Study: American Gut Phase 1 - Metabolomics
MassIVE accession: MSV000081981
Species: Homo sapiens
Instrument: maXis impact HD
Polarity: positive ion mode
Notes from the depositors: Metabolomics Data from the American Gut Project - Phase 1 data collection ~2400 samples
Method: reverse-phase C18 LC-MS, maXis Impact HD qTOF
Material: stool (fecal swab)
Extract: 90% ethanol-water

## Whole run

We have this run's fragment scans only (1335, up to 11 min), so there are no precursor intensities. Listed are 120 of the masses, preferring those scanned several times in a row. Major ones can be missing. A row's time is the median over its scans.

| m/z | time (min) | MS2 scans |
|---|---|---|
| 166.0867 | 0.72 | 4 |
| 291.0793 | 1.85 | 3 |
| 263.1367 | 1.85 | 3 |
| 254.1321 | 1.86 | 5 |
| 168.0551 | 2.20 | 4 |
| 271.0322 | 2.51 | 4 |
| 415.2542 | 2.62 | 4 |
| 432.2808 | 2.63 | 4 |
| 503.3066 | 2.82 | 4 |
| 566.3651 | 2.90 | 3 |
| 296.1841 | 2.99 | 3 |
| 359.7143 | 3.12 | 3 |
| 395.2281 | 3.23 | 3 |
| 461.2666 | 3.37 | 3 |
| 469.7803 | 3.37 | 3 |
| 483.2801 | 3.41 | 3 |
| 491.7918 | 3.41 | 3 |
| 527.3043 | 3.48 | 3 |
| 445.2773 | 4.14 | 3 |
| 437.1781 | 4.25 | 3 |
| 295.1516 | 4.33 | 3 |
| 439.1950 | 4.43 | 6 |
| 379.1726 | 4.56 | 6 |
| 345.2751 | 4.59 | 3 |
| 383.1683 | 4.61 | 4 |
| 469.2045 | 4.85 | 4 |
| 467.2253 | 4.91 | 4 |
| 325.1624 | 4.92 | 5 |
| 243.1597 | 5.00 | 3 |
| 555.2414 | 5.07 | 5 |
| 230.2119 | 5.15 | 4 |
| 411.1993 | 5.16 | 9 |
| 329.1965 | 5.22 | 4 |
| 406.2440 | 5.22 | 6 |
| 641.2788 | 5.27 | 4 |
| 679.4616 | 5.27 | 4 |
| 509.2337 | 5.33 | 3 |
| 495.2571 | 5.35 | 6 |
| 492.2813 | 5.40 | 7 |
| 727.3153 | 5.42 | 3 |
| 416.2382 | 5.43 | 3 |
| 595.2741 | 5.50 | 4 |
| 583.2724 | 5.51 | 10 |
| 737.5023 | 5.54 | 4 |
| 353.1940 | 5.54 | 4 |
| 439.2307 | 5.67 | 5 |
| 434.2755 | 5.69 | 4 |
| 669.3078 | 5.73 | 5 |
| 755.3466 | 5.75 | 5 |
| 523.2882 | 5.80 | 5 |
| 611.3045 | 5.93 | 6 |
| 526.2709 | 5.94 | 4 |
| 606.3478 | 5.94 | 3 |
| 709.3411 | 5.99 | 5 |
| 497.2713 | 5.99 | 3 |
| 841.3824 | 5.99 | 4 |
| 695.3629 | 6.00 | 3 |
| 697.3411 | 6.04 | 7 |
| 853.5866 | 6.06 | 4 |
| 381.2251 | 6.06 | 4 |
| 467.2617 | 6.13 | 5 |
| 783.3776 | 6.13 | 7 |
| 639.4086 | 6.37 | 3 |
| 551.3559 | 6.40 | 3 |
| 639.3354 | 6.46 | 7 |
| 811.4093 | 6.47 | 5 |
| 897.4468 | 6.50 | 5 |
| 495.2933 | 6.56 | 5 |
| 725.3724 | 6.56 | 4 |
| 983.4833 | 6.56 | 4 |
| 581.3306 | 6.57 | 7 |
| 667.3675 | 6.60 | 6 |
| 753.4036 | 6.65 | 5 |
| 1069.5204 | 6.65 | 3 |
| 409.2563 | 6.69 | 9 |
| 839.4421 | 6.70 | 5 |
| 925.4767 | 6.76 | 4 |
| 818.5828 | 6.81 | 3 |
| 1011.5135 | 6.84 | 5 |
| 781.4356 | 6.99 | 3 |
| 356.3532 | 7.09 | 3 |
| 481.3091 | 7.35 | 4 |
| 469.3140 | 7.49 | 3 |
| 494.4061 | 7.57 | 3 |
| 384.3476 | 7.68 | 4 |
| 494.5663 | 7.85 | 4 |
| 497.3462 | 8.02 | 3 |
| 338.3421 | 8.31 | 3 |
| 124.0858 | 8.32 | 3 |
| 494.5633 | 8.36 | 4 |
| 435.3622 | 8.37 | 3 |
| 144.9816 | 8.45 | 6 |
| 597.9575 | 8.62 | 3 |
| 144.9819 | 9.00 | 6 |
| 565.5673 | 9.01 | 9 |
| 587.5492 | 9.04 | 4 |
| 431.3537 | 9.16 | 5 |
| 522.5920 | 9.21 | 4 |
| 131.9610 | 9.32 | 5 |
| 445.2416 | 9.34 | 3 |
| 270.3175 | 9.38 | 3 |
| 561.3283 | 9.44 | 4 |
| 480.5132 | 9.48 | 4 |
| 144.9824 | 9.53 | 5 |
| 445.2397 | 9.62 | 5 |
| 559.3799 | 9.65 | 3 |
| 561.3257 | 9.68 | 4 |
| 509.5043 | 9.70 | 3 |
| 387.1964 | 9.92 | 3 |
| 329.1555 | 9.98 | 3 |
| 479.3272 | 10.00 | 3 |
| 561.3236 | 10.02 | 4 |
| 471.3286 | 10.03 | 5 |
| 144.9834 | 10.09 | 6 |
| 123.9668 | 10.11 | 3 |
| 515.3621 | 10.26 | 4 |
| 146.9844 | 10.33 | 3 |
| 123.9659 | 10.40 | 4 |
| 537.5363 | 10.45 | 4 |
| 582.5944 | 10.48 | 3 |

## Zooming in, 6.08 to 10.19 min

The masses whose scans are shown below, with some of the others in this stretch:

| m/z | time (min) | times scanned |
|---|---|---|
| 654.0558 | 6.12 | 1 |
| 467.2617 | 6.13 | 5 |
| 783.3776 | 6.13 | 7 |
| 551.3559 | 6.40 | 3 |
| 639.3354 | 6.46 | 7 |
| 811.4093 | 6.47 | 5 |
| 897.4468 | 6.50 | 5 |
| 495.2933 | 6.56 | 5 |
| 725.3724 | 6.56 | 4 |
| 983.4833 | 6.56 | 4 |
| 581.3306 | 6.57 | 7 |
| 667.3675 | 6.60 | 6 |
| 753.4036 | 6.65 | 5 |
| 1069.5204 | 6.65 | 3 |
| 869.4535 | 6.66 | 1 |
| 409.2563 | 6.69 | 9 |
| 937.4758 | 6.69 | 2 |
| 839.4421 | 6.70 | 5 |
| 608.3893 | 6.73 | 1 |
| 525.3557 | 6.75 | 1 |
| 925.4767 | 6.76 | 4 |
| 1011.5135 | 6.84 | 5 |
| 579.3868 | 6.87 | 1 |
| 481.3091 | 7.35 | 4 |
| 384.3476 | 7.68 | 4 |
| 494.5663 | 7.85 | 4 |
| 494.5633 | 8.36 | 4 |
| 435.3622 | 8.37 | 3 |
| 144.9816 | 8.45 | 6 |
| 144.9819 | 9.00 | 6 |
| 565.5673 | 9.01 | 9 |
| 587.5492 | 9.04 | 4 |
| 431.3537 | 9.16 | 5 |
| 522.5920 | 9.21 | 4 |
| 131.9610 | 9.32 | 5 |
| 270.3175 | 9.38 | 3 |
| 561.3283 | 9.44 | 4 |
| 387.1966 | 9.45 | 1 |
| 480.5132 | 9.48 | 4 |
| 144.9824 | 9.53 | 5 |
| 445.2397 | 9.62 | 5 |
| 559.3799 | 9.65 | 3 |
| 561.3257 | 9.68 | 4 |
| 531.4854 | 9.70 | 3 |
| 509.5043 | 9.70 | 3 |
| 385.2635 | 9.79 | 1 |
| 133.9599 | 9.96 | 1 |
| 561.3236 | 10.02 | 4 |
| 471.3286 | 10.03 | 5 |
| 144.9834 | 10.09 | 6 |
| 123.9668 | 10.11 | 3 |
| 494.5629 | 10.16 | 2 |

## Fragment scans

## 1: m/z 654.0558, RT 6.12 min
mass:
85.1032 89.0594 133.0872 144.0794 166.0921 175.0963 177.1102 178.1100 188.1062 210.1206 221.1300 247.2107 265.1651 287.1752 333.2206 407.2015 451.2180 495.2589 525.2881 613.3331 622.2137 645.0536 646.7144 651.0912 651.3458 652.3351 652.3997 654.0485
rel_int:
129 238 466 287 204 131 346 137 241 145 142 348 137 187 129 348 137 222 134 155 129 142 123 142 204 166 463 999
Small ions: 89.0594 C4H9O2+. Commonly read as 89.0594 (polyethylene glycol unit), though other structures fit.

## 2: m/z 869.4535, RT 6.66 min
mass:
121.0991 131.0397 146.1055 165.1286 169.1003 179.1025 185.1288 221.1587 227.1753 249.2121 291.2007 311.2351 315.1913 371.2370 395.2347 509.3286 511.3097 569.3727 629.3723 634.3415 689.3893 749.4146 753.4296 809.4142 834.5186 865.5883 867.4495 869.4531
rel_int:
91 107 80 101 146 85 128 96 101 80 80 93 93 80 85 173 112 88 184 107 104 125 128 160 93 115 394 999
Losses from the precursor: C6H12O6 to 689.3893. Small ions: 169.1003 C13H13+.

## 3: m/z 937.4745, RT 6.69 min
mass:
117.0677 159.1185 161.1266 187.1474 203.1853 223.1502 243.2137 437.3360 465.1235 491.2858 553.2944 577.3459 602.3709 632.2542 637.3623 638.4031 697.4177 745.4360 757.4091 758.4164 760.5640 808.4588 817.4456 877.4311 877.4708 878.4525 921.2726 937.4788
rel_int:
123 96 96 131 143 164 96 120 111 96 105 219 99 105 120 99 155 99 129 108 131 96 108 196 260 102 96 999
Best ion formula, uncertain: C46H74NaO18+. This scan alone may not settle the call.

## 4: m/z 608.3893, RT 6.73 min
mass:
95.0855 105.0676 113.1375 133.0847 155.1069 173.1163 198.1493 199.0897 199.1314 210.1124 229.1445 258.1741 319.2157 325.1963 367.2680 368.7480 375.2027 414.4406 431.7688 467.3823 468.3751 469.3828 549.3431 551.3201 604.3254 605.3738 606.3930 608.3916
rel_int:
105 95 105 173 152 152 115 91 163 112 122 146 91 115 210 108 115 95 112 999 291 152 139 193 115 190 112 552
Small ions: 155.1069 C9H15O2+, 95.0855 C7H11+.

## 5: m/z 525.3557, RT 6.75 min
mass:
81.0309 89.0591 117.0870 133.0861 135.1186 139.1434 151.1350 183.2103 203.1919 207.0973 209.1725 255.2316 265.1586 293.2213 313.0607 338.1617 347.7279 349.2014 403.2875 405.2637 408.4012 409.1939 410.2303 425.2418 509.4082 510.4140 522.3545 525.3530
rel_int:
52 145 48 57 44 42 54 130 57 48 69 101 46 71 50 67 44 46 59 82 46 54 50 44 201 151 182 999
Best ion formula, uncertain: C31H50NaO5+. Another ion of the same compound would help confirm this.

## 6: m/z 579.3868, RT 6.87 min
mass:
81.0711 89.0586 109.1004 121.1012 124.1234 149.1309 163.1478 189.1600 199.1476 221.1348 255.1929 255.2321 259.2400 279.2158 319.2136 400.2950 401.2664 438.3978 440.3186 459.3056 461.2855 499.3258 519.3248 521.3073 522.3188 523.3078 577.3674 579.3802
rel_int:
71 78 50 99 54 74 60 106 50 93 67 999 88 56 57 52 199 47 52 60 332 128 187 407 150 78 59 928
Small ions: 163.1478 C12H19+, 121.1012 C9H13+, 109.1004 C8H13+, 89.0586 C4H9O2+.

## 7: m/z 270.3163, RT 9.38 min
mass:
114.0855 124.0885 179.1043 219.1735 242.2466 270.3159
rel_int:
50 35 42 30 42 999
Best ion formula, uncertain: C18H40N+. This scan alone may not settle the call.

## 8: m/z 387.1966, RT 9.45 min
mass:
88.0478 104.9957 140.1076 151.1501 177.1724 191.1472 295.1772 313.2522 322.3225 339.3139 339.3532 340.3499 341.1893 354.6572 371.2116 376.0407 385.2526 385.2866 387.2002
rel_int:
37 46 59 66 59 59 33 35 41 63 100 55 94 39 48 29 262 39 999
Losses from the precursor: CH2O2 to 341.1893. Small ions: 140.1076 C8H14NO+.

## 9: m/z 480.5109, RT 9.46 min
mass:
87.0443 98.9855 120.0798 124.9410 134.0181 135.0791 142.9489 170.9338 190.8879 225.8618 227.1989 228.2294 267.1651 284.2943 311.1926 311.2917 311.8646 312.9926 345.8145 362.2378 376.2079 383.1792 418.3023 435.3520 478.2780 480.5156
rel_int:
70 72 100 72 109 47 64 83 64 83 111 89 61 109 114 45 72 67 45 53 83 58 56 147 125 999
Best ion formula, uncertain: C32H66NO+. This scan alone may not settle the call.

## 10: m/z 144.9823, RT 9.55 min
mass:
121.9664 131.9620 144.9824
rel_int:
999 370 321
Likely inorganic or metal-containing ion.

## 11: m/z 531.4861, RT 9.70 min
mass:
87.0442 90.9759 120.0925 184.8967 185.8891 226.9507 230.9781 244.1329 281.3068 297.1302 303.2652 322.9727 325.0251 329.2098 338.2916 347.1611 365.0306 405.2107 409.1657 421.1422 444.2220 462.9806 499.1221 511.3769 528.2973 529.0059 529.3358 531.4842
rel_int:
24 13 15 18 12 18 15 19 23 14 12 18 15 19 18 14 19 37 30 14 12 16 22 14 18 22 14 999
Best ion formula, uncertain: C32H64N2NaO2+. Another ion of the same compound would help confirm this.

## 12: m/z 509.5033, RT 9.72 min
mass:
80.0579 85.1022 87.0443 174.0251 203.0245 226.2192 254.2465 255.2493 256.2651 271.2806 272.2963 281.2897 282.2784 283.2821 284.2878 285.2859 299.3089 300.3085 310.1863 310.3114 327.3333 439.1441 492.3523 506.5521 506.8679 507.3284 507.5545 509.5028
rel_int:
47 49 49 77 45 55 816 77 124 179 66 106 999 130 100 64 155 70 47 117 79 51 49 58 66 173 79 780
Best ion formula, uncertain: C32H65N2O2+. Likely class: Fatty Acyls.
Peak formulas, by exact mass:
87.0443 C4H7O2+
254.2465 C16H32NO+
282.2784 C18H36NO+
310.3114 C20H40NO+
509.5028 precursor

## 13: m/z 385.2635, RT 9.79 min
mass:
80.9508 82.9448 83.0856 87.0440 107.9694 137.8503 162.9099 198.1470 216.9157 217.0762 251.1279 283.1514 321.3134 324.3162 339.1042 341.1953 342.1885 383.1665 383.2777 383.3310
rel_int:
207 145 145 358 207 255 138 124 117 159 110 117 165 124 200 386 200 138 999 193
Small ions: 87.0440 C4H7O2+, 83.0856 C6H11+.

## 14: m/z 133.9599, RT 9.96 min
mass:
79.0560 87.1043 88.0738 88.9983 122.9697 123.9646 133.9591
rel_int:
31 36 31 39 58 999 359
Likely inorganic or metal-containing ion. This scan alone may not settle the call.

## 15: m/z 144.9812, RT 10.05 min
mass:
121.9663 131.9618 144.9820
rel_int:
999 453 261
Likely inorganic or metal-containing ion.

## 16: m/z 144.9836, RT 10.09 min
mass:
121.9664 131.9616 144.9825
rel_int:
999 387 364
Best ion formula, uncertain: C5H2N2NaS+. This scan alone may not settle the call. Much of the strong signal is not assigned to this ion.

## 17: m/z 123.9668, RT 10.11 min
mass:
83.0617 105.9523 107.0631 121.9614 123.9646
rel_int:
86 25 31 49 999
Likely inorganic or metal-containing ion. This scan alone may not settle the call.

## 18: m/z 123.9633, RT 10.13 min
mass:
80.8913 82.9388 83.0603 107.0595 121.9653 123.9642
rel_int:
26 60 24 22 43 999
Likely inorganic or metal-containing ion. This scan alone may not settle the call.

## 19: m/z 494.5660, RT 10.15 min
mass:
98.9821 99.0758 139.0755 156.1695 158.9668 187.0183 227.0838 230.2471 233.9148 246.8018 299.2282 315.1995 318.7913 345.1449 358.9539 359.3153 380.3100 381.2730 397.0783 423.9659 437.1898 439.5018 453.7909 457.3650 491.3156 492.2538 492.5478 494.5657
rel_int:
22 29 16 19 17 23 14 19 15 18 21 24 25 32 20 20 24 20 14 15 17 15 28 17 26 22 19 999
Best ion formula, uncertain: C34H72N+.

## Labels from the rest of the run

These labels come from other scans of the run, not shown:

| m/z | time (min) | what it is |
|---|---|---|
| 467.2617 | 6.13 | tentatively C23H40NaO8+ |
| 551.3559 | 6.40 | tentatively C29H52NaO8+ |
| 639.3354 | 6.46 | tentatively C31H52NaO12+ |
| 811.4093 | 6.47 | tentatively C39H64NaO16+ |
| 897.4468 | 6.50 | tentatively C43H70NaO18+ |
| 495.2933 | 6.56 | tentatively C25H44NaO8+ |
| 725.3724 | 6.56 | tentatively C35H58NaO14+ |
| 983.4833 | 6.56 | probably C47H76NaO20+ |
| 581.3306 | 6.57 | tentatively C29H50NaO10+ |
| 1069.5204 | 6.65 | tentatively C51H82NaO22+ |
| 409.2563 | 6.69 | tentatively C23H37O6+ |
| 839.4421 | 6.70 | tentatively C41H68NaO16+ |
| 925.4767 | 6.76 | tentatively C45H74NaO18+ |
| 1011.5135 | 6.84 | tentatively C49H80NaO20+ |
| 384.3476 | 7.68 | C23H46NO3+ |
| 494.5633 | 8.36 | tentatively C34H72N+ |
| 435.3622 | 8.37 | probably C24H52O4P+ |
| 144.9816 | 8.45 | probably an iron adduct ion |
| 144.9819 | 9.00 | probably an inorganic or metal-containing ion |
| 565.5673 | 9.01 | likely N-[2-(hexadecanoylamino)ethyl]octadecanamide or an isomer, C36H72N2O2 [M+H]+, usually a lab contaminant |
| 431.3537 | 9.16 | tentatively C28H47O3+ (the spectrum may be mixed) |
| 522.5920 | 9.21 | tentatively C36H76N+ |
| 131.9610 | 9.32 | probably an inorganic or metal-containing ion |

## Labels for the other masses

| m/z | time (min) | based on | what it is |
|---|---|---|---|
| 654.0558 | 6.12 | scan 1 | unassigned |
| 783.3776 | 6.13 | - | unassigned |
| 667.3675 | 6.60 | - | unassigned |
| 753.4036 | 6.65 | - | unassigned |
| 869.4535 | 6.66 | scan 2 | unassigned |
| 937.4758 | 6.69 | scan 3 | tentatively C46H74NaO18+ |
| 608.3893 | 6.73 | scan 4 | unassigned |
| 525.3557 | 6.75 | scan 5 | tentatively C31H50NaO5+ |
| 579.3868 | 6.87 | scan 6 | unassigned |
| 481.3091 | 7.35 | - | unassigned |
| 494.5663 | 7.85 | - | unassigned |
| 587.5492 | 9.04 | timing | probably [M+Na]+ of the molecule that gives 565.5673 (likely N-[2-(hexadecanoylamino)ethyl]octadecanamide or an isomer), usually a lab contaminant |
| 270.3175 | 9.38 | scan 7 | tentatively C18H40N+ |
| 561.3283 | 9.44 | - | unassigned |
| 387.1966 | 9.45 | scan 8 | unassigned |
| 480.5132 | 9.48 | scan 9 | tentatively C32H66NO+ |
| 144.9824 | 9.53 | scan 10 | probably an inorganic or metal-containing ion |
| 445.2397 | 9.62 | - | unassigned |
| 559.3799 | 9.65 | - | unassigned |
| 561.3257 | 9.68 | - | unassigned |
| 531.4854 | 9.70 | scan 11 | tentatively C32H64N2NaO2+ |
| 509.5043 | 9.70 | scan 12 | tentatively C32H65N2O2+ |
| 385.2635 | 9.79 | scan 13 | unassigned |
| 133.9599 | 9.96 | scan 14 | probably an inorganic or metal-containing ion |
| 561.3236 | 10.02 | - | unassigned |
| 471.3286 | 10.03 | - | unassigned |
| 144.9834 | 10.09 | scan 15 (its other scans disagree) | probably an inorganic or metal-containing ion |
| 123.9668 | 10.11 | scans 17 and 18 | probably an inorganic or metal-containing ion |
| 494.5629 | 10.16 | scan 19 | tentatively C34H72N+ |

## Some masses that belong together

- At 9.01 min, 2 masses probably come from one molecule, likely N-[2-(hexadecanoylamino)ethyl]octadecanamide or an isomer (C36H72N2O2), usually a lab contaminant: 565.5673 [M+H]+ and 587.5492 [M+Na]+.